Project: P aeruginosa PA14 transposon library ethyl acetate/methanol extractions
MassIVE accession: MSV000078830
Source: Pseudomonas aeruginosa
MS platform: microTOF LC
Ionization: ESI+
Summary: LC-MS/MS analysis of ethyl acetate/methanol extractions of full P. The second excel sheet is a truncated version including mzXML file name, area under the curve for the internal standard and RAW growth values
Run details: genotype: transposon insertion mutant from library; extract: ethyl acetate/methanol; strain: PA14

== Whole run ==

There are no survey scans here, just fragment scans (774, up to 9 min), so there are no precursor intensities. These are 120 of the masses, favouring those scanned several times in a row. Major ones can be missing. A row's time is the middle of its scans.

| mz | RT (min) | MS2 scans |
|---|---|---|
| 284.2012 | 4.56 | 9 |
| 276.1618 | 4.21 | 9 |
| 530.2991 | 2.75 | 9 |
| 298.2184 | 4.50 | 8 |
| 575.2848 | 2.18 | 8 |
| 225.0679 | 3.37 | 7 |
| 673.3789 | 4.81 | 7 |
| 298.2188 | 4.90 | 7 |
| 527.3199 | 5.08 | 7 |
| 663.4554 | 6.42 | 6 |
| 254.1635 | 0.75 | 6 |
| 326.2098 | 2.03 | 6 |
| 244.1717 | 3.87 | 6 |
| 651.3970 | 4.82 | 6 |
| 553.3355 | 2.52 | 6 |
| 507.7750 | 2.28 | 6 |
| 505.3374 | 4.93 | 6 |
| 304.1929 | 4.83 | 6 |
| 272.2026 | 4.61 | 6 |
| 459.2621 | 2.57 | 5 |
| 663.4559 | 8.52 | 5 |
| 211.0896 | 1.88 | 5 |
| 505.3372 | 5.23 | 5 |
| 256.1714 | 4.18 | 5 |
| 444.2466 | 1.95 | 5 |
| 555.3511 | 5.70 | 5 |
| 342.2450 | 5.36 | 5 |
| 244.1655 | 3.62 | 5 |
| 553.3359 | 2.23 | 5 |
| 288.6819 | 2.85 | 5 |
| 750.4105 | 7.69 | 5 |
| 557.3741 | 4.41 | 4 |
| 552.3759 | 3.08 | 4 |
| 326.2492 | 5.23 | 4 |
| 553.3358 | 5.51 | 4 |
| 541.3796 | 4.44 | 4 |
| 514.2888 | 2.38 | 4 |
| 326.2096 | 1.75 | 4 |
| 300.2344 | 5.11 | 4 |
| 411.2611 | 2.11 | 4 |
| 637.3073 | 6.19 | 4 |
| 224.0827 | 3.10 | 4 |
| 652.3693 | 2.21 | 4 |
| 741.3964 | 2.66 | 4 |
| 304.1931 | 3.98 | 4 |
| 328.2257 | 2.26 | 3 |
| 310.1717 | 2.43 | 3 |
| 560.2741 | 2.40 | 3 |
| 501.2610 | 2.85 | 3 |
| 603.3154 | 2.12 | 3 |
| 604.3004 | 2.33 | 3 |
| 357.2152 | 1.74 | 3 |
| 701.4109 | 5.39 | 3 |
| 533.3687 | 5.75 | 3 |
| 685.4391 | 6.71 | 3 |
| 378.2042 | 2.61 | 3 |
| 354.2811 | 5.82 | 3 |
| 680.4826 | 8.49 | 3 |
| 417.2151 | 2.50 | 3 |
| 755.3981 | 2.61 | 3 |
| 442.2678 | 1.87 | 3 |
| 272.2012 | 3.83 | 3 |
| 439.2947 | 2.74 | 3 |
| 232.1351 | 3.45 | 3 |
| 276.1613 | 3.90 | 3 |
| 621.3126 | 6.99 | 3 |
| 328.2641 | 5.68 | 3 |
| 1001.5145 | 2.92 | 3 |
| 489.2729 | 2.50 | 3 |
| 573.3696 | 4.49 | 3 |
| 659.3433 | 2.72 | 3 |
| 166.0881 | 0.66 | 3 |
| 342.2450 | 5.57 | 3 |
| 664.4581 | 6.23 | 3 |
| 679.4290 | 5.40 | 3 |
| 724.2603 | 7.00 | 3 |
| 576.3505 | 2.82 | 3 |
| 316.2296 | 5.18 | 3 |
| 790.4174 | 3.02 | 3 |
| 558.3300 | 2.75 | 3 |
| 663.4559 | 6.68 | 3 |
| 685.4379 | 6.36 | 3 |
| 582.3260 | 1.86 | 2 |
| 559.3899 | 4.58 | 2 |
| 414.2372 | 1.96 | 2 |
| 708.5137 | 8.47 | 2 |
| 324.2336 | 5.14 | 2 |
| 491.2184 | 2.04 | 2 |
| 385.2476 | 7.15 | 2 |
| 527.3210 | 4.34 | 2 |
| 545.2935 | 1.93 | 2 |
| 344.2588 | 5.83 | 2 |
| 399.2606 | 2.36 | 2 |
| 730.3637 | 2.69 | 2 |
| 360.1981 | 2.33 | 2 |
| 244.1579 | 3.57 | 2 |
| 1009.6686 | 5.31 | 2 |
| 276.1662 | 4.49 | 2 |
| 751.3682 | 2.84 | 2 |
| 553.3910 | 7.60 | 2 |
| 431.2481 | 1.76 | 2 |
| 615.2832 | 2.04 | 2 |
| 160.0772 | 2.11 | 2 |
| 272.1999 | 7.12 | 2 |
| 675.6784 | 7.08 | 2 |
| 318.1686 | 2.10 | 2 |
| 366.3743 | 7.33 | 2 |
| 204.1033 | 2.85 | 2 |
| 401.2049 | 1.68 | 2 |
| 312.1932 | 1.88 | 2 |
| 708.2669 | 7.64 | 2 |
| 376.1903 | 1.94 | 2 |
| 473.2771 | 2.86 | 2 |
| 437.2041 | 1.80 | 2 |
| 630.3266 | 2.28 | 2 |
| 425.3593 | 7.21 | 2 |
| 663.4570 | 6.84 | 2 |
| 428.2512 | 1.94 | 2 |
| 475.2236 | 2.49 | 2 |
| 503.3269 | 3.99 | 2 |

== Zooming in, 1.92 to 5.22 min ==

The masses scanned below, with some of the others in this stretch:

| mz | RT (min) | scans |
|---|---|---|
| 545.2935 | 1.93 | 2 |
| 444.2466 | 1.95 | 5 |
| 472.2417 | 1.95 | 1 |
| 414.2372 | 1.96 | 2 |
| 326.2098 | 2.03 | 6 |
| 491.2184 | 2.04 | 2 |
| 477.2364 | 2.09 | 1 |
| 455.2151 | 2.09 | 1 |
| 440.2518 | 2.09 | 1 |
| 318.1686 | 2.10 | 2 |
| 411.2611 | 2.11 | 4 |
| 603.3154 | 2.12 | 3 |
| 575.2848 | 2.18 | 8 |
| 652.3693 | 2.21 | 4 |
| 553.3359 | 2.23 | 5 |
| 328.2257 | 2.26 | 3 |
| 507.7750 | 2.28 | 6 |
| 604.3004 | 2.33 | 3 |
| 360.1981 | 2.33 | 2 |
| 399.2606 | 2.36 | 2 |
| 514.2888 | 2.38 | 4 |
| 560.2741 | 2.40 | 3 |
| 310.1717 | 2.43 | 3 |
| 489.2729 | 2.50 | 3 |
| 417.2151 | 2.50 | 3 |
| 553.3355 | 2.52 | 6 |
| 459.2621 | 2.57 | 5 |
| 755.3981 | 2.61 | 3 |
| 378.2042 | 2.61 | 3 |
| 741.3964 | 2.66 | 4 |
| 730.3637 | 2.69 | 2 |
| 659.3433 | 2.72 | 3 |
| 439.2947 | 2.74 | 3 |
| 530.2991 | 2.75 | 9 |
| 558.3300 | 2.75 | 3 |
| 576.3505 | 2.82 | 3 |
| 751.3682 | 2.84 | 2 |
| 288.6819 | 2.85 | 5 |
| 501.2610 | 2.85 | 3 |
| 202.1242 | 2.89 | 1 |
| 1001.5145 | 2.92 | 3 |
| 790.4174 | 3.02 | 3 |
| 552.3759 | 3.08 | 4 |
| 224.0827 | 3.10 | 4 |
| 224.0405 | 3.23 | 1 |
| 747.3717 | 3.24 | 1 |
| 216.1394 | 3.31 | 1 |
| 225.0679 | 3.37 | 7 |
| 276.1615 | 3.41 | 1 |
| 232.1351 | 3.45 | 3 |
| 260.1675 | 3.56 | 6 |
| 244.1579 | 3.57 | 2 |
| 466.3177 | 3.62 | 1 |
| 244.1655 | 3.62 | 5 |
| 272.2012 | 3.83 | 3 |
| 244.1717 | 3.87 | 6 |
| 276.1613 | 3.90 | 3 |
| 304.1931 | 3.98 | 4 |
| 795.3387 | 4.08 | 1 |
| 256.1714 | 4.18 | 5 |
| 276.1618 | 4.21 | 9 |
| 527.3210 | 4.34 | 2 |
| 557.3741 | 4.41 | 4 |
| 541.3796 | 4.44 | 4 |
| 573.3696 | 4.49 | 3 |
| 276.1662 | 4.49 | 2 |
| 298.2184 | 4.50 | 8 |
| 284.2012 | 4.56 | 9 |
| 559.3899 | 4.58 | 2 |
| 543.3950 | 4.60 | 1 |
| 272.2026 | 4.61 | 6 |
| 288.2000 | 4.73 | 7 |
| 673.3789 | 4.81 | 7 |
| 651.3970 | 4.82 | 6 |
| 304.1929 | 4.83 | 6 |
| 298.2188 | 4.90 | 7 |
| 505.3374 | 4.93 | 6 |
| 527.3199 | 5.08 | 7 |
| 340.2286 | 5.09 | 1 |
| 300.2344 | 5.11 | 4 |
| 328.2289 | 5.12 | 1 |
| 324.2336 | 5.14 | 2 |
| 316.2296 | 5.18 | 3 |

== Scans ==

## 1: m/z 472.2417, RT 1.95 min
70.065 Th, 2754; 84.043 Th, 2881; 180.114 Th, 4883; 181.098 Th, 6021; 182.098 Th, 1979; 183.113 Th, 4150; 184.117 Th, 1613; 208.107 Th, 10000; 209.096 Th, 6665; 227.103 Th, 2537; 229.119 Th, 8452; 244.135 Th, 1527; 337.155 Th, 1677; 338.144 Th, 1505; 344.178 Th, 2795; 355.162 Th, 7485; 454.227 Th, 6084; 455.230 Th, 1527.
C20H34N5O8+; most likely C20H33N5O8 as [M+H]+. No structure assigned. A better scan would help confirm this. Confidence 0.70.
Peak assignments: 70.065 C4H8N+; 180.114 C9H14N3O+; 181.098 C9H13N2O2+; 182.098 C13H12N+; 183.113 C9H15N2O2+; 208.107 C10H14N3O2+; 209.096 C15H13O+; 227.103 C10H15N2O4+; 229.119 C10H17N2O4+; 244.135 C15H18NO2+; 338.144 C14H20N5O5+; 355.162 C15H23N4O6+; 454.227 C20H32N5O7+ (H2O lost)

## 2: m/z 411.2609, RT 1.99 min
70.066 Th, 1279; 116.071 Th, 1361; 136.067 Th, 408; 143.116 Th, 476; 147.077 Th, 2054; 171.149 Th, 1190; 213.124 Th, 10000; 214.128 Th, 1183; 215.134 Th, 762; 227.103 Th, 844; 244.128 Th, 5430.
[M+H]+ of C20H34N4O5; a weak lead is CC(C)C(N)C(=O)NC(C(=O)N1CCCC1C(=O)N1CCCC1C(=O)O)C(C)C or something close to it. Confidence 0.68. Class: Polypeptides.
Peak assignments: 70.066 C4H8N+; 116.071 C5H10NO2+; 147.077 C5H11N2O3+; 171.149 C9H19N2O+; 213.124 C10H17N2O3+; 227.103 C10H15N2O4+; 244.128 C10H18N3O4+

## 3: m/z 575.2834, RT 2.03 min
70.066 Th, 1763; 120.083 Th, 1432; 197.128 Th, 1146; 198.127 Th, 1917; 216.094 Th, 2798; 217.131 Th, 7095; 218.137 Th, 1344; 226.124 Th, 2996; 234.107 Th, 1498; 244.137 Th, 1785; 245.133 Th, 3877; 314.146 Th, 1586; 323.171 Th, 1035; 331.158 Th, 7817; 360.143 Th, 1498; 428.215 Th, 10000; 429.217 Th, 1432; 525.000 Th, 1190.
Likely NC(=O)CCC(NC(=O)C1CCCN1C(=O)C1CCCN1C(=O)C(N)Cc1ccccc1)C(=O)NC(CO)C(=O)O or a close isomer (C27H38N6O8, [M+H]+). Confidence 0.73. Class: Polypeptides.
Peak assignments: 70.066 C4H8N+; 120.083 C8H10N+; 197.128 C10H17N2O2+; 198.127 C14H16N+; 226.124 C15H16NO+; 234.107 C8H16N3O5+; 314.146 C12H20N5O5+

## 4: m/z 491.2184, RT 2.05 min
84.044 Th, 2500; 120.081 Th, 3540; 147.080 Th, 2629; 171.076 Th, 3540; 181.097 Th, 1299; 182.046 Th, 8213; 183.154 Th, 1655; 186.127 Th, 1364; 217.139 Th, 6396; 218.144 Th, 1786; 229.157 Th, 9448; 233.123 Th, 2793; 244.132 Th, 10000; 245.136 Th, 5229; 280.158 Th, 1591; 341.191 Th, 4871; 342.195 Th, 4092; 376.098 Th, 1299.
C20H35N4O8S+; most likely C20H34N4O8S as [M+H]+. No structure assigned. Confidence 0.92. Class: Polypeptides. A better scan would help confirm this.
Peak assignments: 84.044 C4H6NO+; 120.081 C8H10N+; 147.080 C10H11O+; 171.076 C7H11N2O3+; 181.097 C9H13N2O2+; 182.046 C8H8NO4+; 186.127 C13H16N+; 217.139 C10H21N2OS+; 244.132 C15H18NO2+; 280.158 C12H26NO4S+

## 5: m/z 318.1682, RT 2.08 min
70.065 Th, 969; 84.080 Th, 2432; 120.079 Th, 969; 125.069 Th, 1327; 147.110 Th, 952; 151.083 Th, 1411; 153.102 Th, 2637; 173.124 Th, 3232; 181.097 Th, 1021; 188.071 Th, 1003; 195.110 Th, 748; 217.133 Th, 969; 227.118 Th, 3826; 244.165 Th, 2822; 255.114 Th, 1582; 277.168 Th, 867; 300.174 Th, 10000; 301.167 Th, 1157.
Best ion formula, uncertain: C18H24NO4+. A better scan would help confirm this. Some main peaks are unassigned, so the spectrum may be mixed.

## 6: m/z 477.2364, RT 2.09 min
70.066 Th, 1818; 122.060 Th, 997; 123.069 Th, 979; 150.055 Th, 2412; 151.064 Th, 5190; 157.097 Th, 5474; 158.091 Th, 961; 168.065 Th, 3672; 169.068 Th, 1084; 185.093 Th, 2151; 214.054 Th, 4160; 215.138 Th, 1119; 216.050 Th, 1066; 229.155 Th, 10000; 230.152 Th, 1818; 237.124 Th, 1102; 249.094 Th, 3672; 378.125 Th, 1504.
C20H37N4O7S+; most likely C20H36N4O7S as [M+H]+. No structure assigned. A better scan would help confirm this. Confidence 0.75.
Peak assignments: 70.066 C4H8N+; 122.060 C7H8NO+; 150.055 C8H8NO2+; 157.097 C7H13N2O2+; 158.091 C6H12N3O2+; 168.065 C8H10NO3+; 185.093 C8H13N2O3+; 214.054 C9H12NO3S+; 215.138 C10H19N2O3+; 229.155 C11H21N2O3+

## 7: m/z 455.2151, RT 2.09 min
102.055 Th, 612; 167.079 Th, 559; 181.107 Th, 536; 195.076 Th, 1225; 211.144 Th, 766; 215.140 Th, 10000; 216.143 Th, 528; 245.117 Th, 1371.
Ion formula C20H31N4O8+; adduct and structure open. A better scan would help confirm this. Confidence 0.93.
Peak assignments: 102.055 C4H8NO2+; 195.076 C9H11N2O3+; 211.144 C11H19N2O2+; 215.140 C10H19N2O3+; 245.117 C15H17O3+

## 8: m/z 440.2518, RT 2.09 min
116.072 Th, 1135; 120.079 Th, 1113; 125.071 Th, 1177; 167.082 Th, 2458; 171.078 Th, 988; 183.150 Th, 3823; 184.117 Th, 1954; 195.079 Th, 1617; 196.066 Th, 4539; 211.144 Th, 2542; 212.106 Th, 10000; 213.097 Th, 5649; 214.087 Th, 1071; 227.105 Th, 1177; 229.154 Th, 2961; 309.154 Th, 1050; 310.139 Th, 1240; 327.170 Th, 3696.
C20H34N5O6+; most likely C20H33N5O6 as [M+H]+. No structure assigned. A better scan would help confirm this. Confidence 0.92.
Possible structures for C20H33N5O6 [M+H]+ (probability): CCC(C)C(N)C(=O)N1CCCC1C(=O)NC(CC(N)=O)C(=O)N1CCCC1C(=O)O (in silico), p=6%; CC(C)CC(N)C(=O)N1CCCC1C(=O)NC(CC(N)=O)C(=O)N1CCCC1C(=O)O (in silico), p=5%; other, p=89%
Peak assignments: 116.072 C5H10NO2+; 125.071 C6H9N2O+; 167.082 C8H11N2O2+; 183.150 C10H19N2O+; 211.144 C11H19N2O2+; 212.106 C14H14NO+; 213.097 C8H13N4O3+; 214.087 C13H12NO2+; 229.154 C11H21N2O3+; 309.154 C14H21N4O4+; 310.139 C14H20N3O5+

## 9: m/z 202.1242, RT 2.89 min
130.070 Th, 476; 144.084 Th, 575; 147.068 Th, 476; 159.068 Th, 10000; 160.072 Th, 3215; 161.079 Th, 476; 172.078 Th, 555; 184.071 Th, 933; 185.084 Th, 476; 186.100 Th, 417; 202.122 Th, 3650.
[M+H]+ of C13H15NO, probably 2-butyl-1H-quinolin-4-one, CCCCc1cc(=O)c2ccccc2[nH]1. Confidence 0.72. Class: Quinolines and derivatives.
Possible structures for C13H15NO [M+H]+ (probability): 2-butyl-1H-quinolin-4-one, CCCCc1cc(=O)c2ccccc2[nH]1, p=72%; 2-(2-methylpropyl)-1H-quinolin-4-one, CC(C)Cc1cc(=O)c2ccccc2[nH]1, p=3%; other, p=25%
Peak assignments: 172.078 C11H10NO+ (C2H6 lost); 202.122 C13H16NO+ precursor

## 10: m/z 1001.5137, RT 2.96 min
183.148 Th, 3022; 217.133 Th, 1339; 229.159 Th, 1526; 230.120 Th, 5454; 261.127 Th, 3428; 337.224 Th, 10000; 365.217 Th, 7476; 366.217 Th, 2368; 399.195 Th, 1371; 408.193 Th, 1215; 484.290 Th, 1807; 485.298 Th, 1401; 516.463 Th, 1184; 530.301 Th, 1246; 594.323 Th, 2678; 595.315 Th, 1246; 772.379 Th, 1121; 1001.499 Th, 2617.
C50H69N10O12+; most likely C50H68N10O12 as [M+H]+. No structure assigned. Confidence 0.82. Class: Carboxylic acids and derivatives. A better scan would help confirm this.
Possible structures for C50H68N10O12 [M+H]+ (probability): CCC(C)C(NC(=O)C1CCCN1C(=O)CNC(=O)C1CCCN1C(=O)C(Cc1ccccc1)NC(=O)C1CCCN1C(=O)C(N)Cc1ccc(O)cc1)C(=O)N1CCCC1C(=O)NC(CC(N)=O)C(=O)O, p=31%; other, p=69%
Peak assignments: 183.148 C10H19N2O+; 217.133 C13H17N2O+; 229.159 C16H21O+; 1001.499 C50H69N10O12+ precursor

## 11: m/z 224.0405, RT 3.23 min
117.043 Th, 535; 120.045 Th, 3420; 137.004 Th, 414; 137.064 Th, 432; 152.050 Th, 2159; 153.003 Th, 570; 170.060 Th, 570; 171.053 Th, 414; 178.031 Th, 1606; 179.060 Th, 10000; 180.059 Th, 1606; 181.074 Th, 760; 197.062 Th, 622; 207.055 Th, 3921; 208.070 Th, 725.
Best ion formula, uncertain: C10H10NO3S+. Some main peaks are unassigned, so the spectrum may be mixed.

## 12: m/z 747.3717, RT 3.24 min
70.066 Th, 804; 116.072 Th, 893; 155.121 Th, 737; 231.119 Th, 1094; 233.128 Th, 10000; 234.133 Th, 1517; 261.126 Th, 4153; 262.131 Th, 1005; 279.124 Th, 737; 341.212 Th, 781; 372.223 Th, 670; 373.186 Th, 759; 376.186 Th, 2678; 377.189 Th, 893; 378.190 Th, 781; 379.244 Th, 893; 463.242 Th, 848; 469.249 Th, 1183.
C39H51N6O9+; most likely C39H50N6O9 as [M+H]+. No structure assigned. A better scan would help confirm this. Confidence 0.84.
Peak assignments: 70.066 C4H8N+; 116.072 C5H10NO2+; 233.128 C13H17N2O2+

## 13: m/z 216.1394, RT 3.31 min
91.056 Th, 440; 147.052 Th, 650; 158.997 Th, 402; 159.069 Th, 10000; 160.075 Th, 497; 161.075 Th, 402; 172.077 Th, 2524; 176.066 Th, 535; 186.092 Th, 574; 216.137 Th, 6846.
[M+H]+ of C14H17NO; best candidate, uncertain: Pseudane V, CCCCCc1cc(=O)c2ccccc2[nH]1. Confidence 0.53. Class: Quinolines and derivatives.
Possible structures for C14H17NO [M+H]+ (probability): Pseudane V, CCCCCc1cc(=O)c2ccccc2[nH]1, p=53%; 2-isopentylquinoline-4-one, CC(C)CCc1cc(=O)c2ccccc2[nH]1, p=10%; other, p=37%
Peak assignments: 91.056 C7H7+; 172.077 C11H10NO+ (C3H8 lost); 186.092 C12H12NO+ (C2H6 lost); 216.137 C14H18NO+ precursor

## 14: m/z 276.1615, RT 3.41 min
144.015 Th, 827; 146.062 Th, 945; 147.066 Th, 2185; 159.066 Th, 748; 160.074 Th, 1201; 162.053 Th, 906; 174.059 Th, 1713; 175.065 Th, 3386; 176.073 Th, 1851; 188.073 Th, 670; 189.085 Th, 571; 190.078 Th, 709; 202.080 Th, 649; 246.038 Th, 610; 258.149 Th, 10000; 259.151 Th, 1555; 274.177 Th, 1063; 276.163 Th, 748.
Reads as calcium adduct ion (CaC15H26NO+). Confidence 0.58.

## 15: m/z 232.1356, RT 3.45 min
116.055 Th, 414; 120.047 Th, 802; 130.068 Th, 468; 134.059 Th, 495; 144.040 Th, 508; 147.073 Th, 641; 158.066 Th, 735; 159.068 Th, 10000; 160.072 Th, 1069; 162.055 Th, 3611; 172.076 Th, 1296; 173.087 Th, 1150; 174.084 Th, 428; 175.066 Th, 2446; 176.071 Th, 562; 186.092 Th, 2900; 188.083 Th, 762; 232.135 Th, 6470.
[M+H]+ of C14H17NO2; best candidate, uncertain: 1-hydroxy-2-pentylquinolin-4-one, CCCCCc1cc(=O)c2ccccc2n1O. Confidence 0.57. Class: Quinolines and derivatives.
Possible structures for C14H17NO2 [M+H]+ (probability): 1-hydroxy-2-pentylquinolin-4-one, CCCCCc1cc(=O)c2ccccc2n1O, p=57%; other, p=43%
Peak assignments: 134.059 C8H8NO+ (C6H10O lost); 162.055 C9H8NO2+ (C5H10 lost); 172.076 C11H10NO+ (C3H8O lost); 186.092 C12H12NO+ (C2H6O lost); 232.135 C14H18NO2+ precursor

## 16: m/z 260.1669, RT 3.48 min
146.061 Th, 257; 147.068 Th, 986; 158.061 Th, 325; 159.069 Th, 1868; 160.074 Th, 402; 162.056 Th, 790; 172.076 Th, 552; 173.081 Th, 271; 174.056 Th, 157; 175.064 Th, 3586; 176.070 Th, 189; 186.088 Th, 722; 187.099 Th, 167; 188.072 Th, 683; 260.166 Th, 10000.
Reads as calcium adduct ion (CaC15H26N+). Confidence 0.70.

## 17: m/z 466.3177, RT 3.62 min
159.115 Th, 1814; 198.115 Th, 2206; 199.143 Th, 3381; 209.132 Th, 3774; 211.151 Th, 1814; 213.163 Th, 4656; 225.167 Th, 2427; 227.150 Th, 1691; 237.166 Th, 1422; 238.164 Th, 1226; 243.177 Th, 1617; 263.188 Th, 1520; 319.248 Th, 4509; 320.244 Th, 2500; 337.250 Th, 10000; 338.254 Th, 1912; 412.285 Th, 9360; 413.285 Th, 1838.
[M+H]+ of C26H43NO6; best candidate, uncertain: glycocholic acid, CC(CCC(=O)NCC(=O)O)C1CCC2C3C(O)CC4CC(O)CCC4(C)C3CC(O)C12C. Confidence 0.53. Class: Steroids and steroid derivatives.
Possible structures for C26H43NO6 [M+H]+ (probability): glycocholic acid, CC(CCC(=O)NCC(=O)O)C1CCC2C3C(O)CC4CC(O)CCC4(C)C3CC(O)C12C, p=53%; CC(CCC(=O)NCC(=O)O)C1CCC2C3(O)CCC4CC(O)CCC4(C)C3CC(O)C12C, p=6%; other, p=41%
Peak assignments: 159.115 C12H15+; 209.132 C16H17+; 213.163 C16H21+; 237.166 C18H21+; 238.164 C10H24NO5+; 319.248 C17H35O5+; 320.244 C16H34NO5+; 337.250 C24H33O+; 412.285 C26H38NO3+ (3 H2O lost); 413.285 C23H41O6+ (C3H3N lost)

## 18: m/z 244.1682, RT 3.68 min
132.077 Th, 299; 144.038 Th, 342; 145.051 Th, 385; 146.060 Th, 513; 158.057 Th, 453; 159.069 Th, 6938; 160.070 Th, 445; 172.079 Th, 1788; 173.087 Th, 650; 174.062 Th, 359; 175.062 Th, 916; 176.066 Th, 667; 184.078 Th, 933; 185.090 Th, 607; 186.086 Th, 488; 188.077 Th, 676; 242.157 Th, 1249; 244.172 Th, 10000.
[M+H]+ of C16H21NO, probably HHQ, CCCCCCCc1cc(=O)c2ccccc2[nH]1. Confidence 0.82.
Possible structures for C16H21NO [M+H]+ (probability): HHQ, CCCCCCCc1cc(=O)c2ccccc2[nH]1, p=82%; other, p=18%
Peak assignments: 146.060 C9H8NO+ (C7H14 lost); 244.172 C16H22NO+ precursor

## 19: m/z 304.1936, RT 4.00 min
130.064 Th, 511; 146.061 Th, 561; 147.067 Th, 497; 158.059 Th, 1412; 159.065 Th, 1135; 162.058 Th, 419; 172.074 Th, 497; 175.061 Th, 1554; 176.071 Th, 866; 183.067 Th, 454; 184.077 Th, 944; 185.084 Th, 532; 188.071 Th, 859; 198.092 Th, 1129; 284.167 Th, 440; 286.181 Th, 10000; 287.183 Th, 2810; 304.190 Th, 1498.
Best ion formula, uncertain: C18H26NO3+. Confidence 0.74.
Peak assignments: 130.064 C9H8N+; 146.061 C9H8NO+; 158.059 C10H8NO+; 172.074 C11H10NO+; 176.071 C10H10NO2+; 188.071 C11H10NO2+; 286.181 C18H24NO2+ (H2O lost); 304.190 C18H26NO3+ precursor

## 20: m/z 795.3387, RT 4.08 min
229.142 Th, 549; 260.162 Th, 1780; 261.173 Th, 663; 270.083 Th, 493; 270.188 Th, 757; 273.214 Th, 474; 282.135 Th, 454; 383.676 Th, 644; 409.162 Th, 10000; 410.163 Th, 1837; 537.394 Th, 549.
C44H52NaO12+; most likely C22H26O6 as [2M+Na]+. No structure assigned. Another ion of the same compound would help confirm this. Confidence 0.84.

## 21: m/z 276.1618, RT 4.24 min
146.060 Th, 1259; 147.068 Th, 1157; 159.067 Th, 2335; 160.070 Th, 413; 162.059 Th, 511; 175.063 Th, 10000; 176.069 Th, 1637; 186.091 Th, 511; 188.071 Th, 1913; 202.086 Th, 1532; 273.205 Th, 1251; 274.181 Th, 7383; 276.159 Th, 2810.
C16H22NO3+; most likely C16H21NO3 as [M+H]+. No structure assigned. Confidence 0.88. Class: Quinolines and derivatives.
Possible structures (probability): 2-heptyl-1,3-dihydroxyquinolin-4-one, CCCCCCCc1c(O)c(=O)c2ccccc2n1O as [M+H]+, p=14%; 1-hydroxy-2-(7-hydroxyheptyl)quinolin-1-ium-4-ol, OCCCCCCCc1cc(O)c2ccccc2[n+]1O as [M+H]+, p=11%; 3-hydroxy-2-(7-hydroxyheptyl)-1H-quinolin-4-one, OCCCCCCCc1nc2ccccc2c(O)c1O as [M+H]+ (in silico), p=11%; other, p=64%
Peak assignments: 146.060 C9H8NO+; 186.091 C12H12NO+ (C4H10O2 lost); 188.071 C11H10NO2+ (C5H12O lost); 202.086 C12H12NO2+ (C4H10O lost); 276.159 C16H22NO3+ precursor

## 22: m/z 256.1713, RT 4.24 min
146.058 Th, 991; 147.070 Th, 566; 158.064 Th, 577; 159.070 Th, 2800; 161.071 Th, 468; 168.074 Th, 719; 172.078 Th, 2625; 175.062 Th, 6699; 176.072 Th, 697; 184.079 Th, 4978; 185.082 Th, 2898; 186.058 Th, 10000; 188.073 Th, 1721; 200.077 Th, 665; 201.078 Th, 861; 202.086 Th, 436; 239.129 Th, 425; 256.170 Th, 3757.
Best ion formula, uncertain: C17H22NO+. A better scan would help confirm this. Some main peaks are unassigned, so the spectrum may be mixed.

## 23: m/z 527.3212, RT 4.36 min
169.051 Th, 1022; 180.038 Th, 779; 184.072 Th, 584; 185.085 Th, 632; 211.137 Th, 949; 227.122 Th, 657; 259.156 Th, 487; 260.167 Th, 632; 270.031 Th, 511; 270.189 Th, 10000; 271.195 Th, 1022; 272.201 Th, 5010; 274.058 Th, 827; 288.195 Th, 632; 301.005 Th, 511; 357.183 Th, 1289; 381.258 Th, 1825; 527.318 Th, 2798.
Best ion formula, uncertain: C26H48NaO9+. A better scan would help confirm this. Some main peaks are unassigned, so the spectrum may be mixed.

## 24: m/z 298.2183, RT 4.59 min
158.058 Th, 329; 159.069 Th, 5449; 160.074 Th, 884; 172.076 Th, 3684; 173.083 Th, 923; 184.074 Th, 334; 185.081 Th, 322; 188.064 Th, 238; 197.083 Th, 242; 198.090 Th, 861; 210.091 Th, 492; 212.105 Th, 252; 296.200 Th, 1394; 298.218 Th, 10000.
[M+H]+ of C20H27NO; a weak lead is CCCCCCCCC=CCc1cc(=O)c2ccccc2[nH]1 or something close to it. Confidence 0.51. Class: Quinolines and derivatives.
Peak assignments: 158.058 C10H8NO+; 172.076 C11H10NO+; 198.090 C13H12NO+; 212.105 C14H14NO+ (C6H14 lost); 298.218 C20H28NO+ precursor

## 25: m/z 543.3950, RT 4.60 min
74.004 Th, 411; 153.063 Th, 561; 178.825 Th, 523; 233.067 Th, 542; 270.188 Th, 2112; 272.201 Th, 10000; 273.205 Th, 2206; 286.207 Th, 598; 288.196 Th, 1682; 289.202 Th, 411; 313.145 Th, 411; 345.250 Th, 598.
Best ion formula, uncertain: C36H51N2O2+. Confidence 0.82.
Peak assignments: 270.188 C18H24NO+; 272.201 C18H26NO+; 288.196 C18H26NO2+; 345.250 C21H33N2O2+

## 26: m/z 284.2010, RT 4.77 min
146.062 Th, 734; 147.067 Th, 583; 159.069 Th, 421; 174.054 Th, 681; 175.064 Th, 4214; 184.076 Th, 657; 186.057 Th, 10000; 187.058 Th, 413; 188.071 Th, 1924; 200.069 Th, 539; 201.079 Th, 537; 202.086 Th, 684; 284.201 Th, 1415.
Reads as calcium adduct ion (CaC13H30N3O+). Confidence 0.91.

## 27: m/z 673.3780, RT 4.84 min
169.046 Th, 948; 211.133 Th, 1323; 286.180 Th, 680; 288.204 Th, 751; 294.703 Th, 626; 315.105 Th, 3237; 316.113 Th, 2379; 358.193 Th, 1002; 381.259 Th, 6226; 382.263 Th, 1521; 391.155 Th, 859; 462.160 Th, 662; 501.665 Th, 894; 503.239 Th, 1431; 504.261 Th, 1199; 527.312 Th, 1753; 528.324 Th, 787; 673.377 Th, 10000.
[M+Na]+ of C32H58O13; a weak lead is Rha-Rha-C10-C10, CCCCCCCC(CC(=O)O)OC(=O)CC(CCCCCCC)OC1OC(C)C(O)C(O)C1OC1OC(C)C(O)C(O)C1O or something close to it. Confidence 0.61. Class: Fatty Acyls.
Peak assignments: 169.046 C6H10NaO4+; 211.133 C12H19O3+; 391.155 C15H28NaO10+; 527.312 C24H47O12+; 673.377 C32H58NaO13+ precursor

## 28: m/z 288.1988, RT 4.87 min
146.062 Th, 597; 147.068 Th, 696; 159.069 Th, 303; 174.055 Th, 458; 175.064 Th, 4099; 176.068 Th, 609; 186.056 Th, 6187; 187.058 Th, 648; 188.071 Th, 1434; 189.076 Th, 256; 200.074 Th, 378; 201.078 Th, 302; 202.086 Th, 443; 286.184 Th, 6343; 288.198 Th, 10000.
Reads as calcium adduct ion (CaC17H30N+). Confidence 0.56.

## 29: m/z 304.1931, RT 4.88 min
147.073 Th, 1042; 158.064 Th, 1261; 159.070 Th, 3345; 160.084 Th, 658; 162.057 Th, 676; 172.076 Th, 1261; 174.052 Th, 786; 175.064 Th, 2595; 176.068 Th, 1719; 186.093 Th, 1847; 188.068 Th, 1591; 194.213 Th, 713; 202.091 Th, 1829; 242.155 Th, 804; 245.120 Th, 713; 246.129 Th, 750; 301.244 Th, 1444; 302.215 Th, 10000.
Ion formula C18H26NO3+; adduct and structure open. Some main peaks are unassigned, so the spectrum may be mixed.

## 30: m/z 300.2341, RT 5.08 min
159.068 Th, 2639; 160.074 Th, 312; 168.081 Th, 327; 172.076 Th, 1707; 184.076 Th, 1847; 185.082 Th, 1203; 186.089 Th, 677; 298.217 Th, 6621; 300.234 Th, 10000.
Ion formula C20H30NO+; adduct and structure open.

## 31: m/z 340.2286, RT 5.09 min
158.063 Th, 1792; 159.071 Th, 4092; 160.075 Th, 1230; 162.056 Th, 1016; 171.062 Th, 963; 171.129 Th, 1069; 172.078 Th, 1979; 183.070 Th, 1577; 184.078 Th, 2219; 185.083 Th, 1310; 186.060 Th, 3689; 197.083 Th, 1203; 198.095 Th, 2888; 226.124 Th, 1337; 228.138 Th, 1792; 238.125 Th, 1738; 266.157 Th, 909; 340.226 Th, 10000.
Best ion formula, uncertain: C22H30NO2+.

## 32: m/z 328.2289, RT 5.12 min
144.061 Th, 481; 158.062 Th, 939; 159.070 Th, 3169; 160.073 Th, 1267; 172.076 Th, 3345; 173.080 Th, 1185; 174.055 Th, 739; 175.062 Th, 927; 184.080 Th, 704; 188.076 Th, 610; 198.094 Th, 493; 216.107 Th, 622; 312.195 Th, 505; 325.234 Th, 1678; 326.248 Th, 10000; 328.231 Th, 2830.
C21H30NO2+; most likely C21H29NO2 as [M+H]+. No structure assigned. Some main peaks are unassigned, so the spectrum may be mixed.

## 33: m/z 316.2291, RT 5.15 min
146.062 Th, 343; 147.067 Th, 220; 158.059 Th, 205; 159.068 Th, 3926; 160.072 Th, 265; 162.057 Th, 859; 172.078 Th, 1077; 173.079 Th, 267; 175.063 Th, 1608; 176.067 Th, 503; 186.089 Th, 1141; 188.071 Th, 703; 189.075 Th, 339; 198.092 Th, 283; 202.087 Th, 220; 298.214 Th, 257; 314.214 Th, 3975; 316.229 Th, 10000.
C20H30NO2+; most likely C20H29NO2 as [M+H]+. No structure assigned. Confidence 0.98. Class: Quinolines and derivatives.
Possible structures for C20H29NO2 [M+H]+ (probability): 1-hydroxy-2-undecylquinolin-4-one, CCCCCCCCCCCc1cc(=O)c2ccccc2n1O, p=46%; 3-hydroxy-2-undecyl-1H-quinolin-4-one, CCCCCCCCCCCc1[nH]c2ccccc2c(=O)c1O, p=6%; 2-decyl-1-hydroxy-3-methylquinolin-4-one, CCCCCCCCCCc1c(C)c(=O)c2ccccc2n1O, p=4%; other, p=44%
Peak assignments: 146.062 C9H8NO+; 158.059 C10H8NO+; 162.057 C9H8NO2+; 186.089 C12H12NO+; 188.071 C11H10NO2+; 202.087 C12H12NO2+; 298.214 C20H28NO+ (H2O lost); 316.229 C20H30NO2+ precursor

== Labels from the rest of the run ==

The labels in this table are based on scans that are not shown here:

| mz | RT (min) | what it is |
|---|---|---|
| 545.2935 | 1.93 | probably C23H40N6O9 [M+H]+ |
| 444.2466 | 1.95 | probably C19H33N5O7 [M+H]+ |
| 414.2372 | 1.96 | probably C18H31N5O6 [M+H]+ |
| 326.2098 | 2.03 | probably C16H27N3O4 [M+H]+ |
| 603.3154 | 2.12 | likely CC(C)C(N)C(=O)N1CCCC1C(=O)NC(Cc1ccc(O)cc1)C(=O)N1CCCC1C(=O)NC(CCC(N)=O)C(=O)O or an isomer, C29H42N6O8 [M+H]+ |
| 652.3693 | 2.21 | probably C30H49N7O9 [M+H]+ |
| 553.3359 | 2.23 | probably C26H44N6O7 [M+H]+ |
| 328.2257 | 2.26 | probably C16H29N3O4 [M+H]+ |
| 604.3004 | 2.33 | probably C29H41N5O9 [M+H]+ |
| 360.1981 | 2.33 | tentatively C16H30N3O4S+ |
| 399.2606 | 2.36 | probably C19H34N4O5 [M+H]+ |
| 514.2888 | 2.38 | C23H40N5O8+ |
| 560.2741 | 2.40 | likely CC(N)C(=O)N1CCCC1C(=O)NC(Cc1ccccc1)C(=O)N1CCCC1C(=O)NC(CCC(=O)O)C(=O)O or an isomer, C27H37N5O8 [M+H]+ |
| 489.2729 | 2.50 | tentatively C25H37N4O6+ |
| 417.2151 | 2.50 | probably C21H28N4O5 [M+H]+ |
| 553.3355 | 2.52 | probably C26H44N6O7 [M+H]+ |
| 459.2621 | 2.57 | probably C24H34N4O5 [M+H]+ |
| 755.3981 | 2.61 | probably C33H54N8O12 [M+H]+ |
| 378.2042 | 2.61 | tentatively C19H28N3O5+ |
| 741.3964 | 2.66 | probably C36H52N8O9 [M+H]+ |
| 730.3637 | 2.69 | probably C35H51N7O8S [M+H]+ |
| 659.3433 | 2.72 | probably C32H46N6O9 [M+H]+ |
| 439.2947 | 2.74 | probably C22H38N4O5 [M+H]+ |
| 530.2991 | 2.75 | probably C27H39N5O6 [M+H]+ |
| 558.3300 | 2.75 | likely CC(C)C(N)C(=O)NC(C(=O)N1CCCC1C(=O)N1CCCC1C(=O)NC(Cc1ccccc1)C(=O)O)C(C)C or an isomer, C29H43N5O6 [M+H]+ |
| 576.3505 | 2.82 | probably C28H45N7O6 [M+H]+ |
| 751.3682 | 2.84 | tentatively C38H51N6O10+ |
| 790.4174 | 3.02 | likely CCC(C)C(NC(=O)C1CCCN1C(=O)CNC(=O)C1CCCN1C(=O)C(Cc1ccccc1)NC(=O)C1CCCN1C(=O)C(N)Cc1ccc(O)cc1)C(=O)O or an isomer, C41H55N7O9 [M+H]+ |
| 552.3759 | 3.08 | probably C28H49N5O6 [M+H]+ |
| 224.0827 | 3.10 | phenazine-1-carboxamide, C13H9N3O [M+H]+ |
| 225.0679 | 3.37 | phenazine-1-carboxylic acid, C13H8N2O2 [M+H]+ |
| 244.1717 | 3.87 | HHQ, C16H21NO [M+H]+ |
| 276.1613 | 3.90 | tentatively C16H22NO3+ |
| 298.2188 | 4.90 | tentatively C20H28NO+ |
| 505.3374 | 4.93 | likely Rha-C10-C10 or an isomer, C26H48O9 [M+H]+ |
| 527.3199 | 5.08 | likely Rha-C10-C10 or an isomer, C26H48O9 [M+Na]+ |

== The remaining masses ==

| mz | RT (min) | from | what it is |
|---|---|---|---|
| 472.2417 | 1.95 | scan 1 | probably C20H33N5O8 [M+H]+ |
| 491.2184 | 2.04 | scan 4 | probably C20H34N4O8S [M+H]+ |
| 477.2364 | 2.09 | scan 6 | probably C20H36N4O7S [M+H]+ |
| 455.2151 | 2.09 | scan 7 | probably C20H31N4O8+ |
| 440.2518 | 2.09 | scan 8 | probably C20H33N5O6 [M+H]+ |
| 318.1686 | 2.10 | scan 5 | tentatively C18H24NO4+ (the spectrum may be mixed) |
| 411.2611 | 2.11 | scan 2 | tentatively CC(C)C(N)C(=O)NC(C(=O)N1CCCC1C(=O)N1CCCC1C(=O)O)C(C)C or an isomer, C20H34N4O5 [M+H]+ |
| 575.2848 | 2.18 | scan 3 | likely NC(=O)CCC(NC(=O)C1CCCN1C(=O)C1CCCN1C(=O)C(N)Cc1ccccc1)C(=O)NC(CO)C(=O)O or an isomer, C27H38N6O8 [M+H]+ |
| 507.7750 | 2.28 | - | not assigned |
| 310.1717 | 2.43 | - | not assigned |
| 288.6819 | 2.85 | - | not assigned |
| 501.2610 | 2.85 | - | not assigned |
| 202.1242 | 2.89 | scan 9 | likely 2-butyl-1H-quinolin-4-one, C13H15NO [M+H]+ |
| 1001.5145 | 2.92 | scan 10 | probably C50H68N10O12 [M+H]+ |
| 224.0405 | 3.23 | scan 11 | tentatively C10H10NO3S+ (the spectrum may be mixed) |
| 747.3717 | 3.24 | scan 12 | probably C39H50N6O9 [M+H]+ |
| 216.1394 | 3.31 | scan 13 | tentatively Pseudane V, C14H17NO [M+H]+ |
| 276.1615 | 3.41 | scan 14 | probably a calcium adduct ion |
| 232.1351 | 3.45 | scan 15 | tentatively 1-hydroxy-2-pentylquinolin-4-one, C14H17NO2 [M+H]+ |
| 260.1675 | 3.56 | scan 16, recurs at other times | probably a calcium adduct ion (perhaps background, or a peak's tail) |
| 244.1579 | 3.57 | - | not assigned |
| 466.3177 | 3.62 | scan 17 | tentatively glycocholic acid, C26H43NO6 [M+H]+ |
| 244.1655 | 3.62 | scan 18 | likely HHQ, C16H21NO [M+H]+ |
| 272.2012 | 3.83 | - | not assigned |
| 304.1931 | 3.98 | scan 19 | tentatively C18H26NO3+ |
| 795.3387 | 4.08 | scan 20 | probably C22H26O6 [2M+Na]+ |
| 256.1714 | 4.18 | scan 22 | tentatively C17H22NO+ (the spectrum may be mixed) |
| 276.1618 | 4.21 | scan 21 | probably C16H21NO3 [M+H]+ |
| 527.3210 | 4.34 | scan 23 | tentatively C26H48NaO9+ (the spectrum may be mixed) |
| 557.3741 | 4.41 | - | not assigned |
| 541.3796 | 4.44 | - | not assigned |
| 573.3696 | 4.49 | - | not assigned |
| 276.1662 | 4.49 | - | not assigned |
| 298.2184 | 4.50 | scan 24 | tentatively CCCCCCCCC=CCc1cc(=O)c2ccccc2[nH]1 or an isomer, C20H27NO [M+H]+ |
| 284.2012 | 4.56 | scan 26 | probably a calcium adduct ion |
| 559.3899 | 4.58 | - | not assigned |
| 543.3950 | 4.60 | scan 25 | tentatively C36H51N2O2+ |
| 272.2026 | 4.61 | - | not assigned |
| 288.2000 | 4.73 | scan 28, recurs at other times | probably a calcium adduct ion (perhaps background, or a peak's tail) |
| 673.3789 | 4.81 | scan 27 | tentatively Rha-Rha-C10-C10 or an isomer, C32H58O13 [M+Na]+ |
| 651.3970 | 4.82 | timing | probably [M+H]+ of the molecule that gives 673.3789 (tentatively Rha-Rha-C10-C10 or an isomer) |
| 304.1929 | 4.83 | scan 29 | probably C18H26NO3+ (the spectrum may be mixed) |
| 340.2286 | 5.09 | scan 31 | tentatively C22H30NO2+ |
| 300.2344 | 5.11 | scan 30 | probably C20H30NO+ |
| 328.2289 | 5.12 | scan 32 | probably C21H29NO2 [M+H]+ (the spectrum may be mixed) |
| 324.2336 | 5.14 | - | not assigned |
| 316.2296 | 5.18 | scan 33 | probably C20H29NO2 [M+H]+ |

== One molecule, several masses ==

- At 4.81 min, 2 masses probably come from one molecule, tentatively Rha-Rha-C10-C10 or an isomer (C32H58O13): 673.3789 [M+Na]+ and 651.3970 [M+H]+.